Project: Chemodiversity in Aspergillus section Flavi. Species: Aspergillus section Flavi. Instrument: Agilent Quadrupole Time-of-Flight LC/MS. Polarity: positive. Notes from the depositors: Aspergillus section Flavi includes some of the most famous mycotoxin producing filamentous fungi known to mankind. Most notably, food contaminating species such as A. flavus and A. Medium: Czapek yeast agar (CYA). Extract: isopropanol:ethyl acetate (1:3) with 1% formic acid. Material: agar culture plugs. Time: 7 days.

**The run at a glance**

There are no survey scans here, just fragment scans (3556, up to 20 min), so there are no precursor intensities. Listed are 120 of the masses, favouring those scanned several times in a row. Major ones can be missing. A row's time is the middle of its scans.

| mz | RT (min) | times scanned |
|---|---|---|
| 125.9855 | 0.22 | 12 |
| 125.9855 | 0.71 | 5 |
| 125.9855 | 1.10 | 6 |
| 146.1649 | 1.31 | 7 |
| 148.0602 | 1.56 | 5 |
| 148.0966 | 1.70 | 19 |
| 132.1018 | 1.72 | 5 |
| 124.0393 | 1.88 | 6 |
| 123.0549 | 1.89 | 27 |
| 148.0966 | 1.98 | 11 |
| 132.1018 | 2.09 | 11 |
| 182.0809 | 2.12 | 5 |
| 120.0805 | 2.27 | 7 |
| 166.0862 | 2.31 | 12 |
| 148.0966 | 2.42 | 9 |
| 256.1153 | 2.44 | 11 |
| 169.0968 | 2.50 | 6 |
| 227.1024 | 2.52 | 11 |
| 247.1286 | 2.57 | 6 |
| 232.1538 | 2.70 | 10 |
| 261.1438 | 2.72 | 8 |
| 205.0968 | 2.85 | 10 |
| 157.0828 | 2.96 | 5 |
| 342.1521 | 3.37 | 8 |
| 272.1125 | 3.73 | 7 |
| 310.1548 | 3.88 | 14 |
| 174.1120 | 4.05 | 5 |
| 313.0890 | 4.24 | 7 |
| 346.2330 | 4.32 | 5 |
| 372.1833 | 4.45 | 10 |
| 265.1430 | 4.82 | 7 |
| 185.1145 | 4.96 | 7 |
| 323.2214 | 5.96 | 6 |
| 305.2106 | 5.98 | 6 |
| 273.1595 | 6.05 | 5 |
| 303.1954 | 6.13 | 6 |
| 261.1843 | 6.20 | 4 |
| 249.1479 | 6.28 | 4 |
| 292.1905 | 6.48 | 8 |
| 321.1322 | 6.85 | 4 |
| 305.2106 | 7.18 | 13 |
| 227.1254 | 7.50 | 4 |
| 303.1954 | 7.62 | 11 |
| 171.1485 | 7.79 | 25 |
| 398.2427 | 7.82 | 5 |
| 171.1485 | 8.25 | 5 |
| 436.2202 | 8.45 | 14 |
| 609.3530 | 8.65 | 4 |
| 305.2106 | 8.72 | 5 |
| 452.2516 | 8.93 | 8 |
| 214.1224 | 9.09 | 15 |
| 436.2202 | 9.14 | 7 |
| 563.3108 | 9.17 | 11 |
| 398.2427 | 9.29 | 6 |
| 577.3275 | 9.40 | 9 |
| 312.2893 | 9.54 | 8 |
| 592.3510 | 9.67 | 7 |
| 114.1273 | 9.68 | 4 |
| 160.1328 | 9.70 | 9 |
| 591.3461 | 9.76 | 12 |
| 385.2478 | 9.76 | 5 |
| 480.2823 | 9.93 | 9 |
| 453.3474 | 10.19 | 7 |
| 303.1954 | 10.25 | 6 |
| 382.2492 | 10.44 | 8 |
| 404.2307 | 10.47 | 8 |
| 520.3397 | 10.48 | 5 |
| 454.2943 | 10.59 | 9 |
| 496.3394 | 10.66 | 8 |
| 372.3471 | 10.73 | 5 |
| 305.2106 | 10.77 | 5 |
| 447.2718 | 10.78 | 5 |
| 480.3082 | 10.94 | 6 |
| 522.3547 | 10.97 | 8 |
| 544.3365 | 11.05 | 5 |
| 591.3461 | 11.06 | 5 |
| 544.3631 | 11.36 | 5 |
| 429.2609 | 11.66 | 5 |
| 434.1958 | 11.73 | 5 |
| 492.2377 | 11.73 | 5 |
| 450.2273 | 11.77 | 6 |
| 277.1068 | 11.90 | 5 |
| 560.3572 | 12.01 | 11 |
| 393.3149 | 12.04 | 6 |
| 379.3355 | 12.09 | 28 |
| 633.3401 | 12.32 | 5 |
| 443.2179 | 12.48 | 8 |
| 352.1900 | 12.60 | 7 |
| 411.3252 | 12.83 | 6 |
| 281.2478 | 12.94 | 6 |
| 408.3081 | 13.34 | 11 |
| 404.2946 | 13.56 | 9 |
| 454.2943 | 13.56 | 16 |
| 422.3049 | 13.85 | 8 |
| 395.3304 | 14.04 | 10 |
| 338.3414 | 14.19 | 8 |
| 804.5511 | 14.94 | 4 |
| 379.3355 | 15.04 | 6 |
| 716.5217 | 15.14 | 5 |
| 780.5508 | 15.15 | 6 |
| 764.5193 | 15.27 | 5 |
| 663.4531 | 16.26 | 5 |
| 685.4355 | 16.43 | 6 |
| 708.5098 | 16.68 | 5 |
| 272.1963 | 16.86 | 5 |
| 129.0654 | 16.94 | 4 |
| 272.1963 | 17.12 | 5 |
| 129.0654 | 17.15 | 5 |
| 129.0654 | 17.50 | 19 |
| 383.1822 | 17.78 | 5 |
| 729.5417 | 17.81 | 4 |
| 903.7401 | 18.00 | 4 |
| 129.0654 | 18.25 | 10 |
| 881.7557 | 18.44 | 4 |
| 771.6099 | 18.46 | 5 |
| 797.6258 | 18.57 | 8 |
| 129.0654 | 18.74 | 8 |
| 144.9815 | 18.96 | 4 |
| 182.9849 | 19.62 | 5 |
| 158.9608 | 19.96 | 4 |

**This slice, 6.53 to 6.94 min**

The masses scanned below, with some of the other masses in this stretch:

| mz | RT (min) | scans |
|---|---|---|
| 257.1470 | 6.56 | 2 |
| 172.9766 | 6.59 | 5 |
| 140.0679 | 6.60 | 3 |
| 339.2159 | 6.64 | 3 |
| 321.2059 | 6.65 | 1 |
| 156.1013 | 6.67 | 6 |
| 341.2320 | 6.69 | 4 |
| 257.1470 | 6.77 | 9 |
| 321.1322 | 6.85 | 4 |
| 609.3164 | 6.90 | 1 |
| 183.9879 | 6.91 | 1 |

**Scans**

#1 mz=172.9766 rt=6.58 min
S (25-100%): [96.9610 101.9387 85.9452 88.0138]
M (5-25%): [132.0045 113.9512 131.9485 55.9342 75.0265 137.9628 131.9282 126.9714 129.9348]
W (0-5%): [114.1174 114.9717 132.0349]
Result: Reads as inorganic or metal-containing ion.

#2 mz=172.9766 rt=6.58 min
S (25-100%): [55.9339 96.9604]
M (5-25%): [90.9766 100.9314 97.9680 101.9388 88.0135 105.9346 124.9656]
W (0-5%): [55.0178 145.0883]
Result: Reads as inorganic or metal-containing ion.

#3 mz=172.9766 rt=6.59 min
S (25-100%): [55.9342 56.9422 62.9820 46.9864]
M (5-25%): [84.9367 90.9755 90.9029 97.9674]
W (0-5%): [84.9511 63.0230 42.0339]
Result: Reads as inorganic or metal-containing ion.

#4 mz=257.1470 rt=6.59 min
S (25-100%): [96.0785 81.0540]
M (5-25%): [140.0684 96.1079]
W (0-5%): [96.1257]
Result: Fragments: 140.0684 C5H11NNaO2+, 96.0785 C4H11NNa+. Tentative composition C10H22N2NaO4+.

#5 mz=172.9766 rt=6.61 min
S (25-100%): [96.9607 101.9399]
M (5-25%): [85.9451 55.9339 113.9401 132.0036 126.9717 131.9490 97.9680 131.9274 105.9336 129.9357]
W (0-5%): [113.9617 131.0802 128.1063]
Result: Reads as inorganic or metal-containing ion.

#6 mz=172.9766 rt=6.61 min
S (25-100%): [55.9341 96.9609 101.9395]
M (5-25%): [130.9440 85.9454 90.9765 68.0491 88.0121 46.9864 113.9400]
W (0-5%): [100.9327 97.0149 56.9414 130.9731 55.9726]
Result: Reads as inorganic or metal-containing ion.

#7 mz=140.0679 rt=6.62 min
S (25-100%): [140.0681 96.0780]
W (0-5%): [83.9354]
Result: Tentative composition C5H11NNaO2+.

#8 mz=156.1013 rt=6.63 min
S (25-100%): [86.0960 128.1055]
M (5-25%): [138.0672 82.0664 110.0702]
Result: Ion formula C8H14NO2+; adduct and structure open.

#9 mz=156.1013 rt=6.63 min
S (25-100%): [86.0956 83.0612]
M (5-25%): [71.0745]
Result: C8H14NO2+; most likely C8H13NO2 as [M+H]+. No structure assigned.
Possible structures for C8H15NO3 [M+H-H2O]+ (probability): N-acetyl-l-leucine, CC(=O)NC(CC(C)C)C(=O)O 0.10; not listed 0.90

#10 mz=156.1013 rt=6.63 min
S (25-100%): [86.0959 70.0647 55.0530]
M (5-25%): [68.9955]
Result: C8H14NO2+; most likely C8H13NO2 as [M+H]+. No structure assigned.

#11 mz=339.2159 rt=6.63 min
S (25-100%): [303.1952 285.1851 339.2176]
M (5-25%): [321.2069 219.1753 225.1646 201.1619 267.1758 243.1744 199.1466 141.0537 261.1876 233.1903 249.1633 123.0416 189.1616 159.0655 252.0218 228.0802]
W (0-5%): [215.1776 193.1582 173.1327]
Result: Assigned ions: 303.1952 C19H27O3+, 285.1851 C19H25O2+, 249.1633 C19H21+, 243.1744 C17H23O+, 233.1903 C16H25O+, 141.0537 C7H9O3+. C19H31O5+; most likely C19H30O5 as [M+H]+. No structure assigned.

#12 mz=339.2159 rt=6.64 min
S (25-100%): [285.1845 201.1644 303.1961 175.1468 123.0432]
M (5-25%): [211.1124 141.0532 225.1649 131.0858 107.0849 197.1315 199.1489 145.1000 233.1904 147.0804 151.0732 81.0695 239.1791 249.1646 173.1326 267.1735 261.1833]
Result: Assigned ions: 285.1845 C19H25O2+, 175.1468 C13H19+, 131.0858 C10H11+, 123.0432 C7H7O2+. C19H31O5+; most likely C19H30O5 as [M+H]+. No structure assigned.

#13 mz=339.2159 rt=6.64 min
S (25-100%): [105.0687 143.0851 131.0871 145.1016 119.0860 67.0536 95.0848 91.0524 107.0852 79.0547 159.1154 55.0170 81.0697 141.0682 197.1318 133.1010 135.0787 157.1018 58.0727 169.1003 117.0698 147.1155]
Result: Ion formula C19H31O5+; adduct and structure open.

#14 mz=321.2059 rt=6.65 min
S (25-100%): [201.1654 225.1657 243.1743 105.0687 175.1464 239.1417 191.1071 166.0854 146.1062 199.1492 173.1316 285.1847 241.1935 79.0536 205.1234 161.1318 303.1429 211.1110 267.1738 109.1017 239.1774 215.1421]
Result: Peaks explained: 243.1743 C17H23O+, 239.1417 C17H19O+, 105.0687 C8H9+. C19H29O4+; most likely C19H28O4 as [M+H]+. No structure assigned.

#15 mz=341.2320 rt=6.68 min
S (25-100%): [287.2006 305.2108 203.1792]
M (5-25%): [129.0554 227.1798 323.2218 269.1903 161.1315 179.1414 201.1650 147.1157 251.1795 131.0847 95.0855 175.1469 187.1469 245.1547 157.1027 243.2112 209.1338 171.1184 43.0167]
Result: C19H33O5+; most likely C19H32O5 as [M+H]+. No structure assigned.
Possible structures for C19H32O5 [M+H]+ (probability): 3alpha-hydroxy-3,5-dihydromonacolin L acid, CC1CCC2C(=CC(O)C(C)C2CCC(O)CC(O)CC(=O)O)C1 0.30; not listed 0.70

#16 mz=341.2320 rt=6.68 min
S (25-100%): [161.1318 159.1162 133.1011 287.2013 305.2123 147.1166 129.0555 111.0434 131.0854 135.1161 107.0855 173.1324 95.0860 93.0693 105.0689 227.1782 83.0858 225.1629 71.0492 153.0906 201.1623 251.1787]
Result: Tentative composition C19H33O5+. This scan alone may not settle the call.
Possible structures for C19H32O5 [M+H]+ (probability): 3alpha-hydroxy-3,5-dihydromonacolin L acid, CC1CCC2C(=CC(O)C(C)C2CCC(O)CC(O)CC(=O)O)C1 0.10; CC12CCC3C(CC(O)C4(O)CC(O)CCC34C)C1C(O)CC2O 0.05; not listed 0.85

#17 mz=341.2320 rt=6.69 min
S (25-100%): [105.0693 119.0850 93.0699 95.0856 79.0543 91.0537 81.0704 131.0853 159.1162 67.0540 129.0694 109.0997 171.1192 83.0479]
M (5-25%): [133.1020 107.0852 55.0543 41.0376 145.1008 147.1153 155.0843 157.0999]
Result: Fragment formulas: 119.0850 C9H11+, 105.0693 C8H9+, 93.0699 C7H9+. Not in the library, but it fragments like Lagochilin (CC1CCC2C(C)(CO)C(O)CCC2(C)C12CCC(CO)(CCO)O2) offset by -16.0313 = -CH4. That gives C19H32O5 ([M+H]+). The link is tentative.

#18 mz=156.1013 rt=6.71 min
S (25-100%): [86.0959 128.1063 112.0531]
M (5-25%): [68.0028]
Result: Fragment formulas: 128.1063 C7H14NO+, 86.0959 C5H12N+. Ion formula C8H14NO2+; adduct and structure open.
Possible structures (probability): N-acetyl-l-leucine, CC(=O)NC(CC(C)C)C(=O)O as [M+H-H2O]+ 0.28; N-Acetyl-allo-isoleucine, CCC(C)C(NC(C)=O)C(=O)O as [M+H-H2O]+ 0.08; 2-methyl-4-(2-methylpropyl)-4H-1,3-oxazol-5-one, CC1=NC(CC(C)C)C(=O)O1 as [M+H]+ 0.05; 4-[(2S)-butan-2-yl]-2-methyl-4H-1,3-oxazol-5-one, CCC(C)C1N=C(C)OC1=O as [M+H]+ 0.05; 4-butyl-2-methyl-4H-1,3-oxazol-5-one, CCCCC1N=C(C)OC1=O as [M+H]+ 0.04; not listed 0.50

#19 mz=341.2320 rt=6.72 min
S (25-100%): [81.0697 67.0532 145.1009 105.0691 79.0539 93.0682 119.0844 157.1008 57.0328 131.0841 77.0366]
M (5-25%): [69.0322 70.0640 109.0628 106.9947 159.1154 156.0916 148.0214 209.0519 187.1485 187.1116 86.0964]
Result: By mass alone: 105.0691 C8H9+, 86.0964 C5H12N+, 81.0697 C6H9+, 79.0539 C6H7+, 57.0328 C3H5O+.

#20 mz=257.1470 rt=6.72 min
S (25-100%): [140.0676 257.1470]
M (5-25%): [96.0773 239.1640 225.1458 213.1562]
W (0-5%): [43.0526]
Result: Ion formula C10H22N2NaO4+; adduct and structure open. This scan alone may not settle the call.

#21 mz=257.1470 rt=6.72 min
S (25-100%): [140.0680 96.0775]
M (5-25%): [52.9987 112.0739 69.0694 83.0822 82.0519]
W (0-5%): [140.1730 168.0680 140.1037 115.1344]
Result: Assigned product ions: 140.0680 C5H11NNaO2+, 112.0739 C4H11NNaO+, 96.0775 C4H11NNa+, 52.9987 CH2NaO+. Ion formula C10H22N2NaO4+; adduct and structure open. Likely class: Organic carbonic acids and derivatives.

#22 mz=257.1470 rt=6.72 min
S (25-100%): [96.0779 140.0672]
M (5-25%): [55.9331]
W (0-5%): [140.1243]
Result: Tentative composition C10H22N2NaO4+.

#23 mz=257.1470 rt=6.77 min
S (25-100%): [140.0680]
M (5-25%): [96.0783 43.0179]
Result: Ion formula C10H22N2NaO4+; adduct and structure open. Likely class: Carboxylic acids and derivatives.

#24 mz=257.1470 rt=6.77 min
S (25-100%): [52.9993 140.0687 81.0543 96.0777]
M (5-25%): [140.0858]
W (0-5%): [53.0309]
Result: Ion formula C10H22N2NaO4+; adduct and structure open.

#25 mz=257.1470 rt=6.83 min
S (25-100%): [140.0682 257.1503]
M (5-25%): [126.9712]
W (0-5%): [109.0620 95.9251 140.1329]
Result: Fragments: 140.0682 C5H11NNaO2+, 109.0620 C5H10NaO+. Tentative composition C10H22N2NaO4+. Likely class: Carboxylic acids and derivatives.

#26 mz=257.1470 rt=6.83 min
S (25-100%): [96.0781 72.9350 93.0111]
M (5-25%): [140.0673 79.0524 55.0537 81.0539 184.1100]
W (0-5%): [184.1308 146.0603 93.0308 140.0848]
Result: Assigned product ions: 184.1308 C8H19NNaO2+, 140.0673 C5H11NNaO2+, 96.0781 C4H11NNa+, 55.0537 C4H7+. Ion formula C10H22N2NaO4+; adduct and structure open.
Possible structures for C5H11NO2 [2M+Na]+ (probability): Diethylcarbamic acid, CCN(CC)C(=O)O 0.07; VALINE, CC(C)C(N)C(=O)O 0.03; not listed 0.90

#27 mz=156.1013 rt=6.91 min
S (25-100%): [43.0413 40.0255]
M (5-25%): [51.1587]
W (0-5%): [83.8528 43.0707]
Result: Tentative composition C8H14NO2+.

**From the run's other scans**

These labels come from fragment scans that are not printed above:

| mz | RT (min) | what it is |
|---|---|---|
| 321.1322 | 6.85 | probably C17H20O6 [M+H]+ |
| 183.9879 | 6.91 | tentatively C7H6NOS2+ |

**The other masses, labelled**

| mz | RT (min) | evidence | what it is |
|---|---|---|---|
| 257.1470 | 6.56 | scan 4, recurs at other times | tentatively C10H22N2NaO4+ (perhaps background, or a peak's tail) |
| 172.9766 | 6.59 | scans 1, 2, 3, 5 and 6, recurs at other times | probably an inorganic or metal-containing ion (perhaps background, or a peak's tail) |
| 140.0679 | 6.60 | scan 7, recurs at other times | tentatively C5H11NNaO2+ (perhaps background, or a peak's tail) |
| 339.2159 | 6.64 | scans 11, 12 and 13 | probably C19H30O5 [M+H]+ |
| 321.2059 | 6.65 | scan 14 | probably C19H28O4 [M+H]+ |
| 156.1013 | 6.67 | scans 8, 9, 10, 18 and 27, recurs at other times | probably C8H13NO2 [M+H]+ (perhaps background, or a peak's tail) |
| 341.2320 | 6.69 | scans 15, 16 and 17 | probably C19H32O5 [M+H]+ |
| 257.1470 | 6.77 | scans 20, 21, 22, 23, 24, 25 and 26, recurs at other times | probably C10H22N2NaO4+ (perhaps background, or a peak's tail) |
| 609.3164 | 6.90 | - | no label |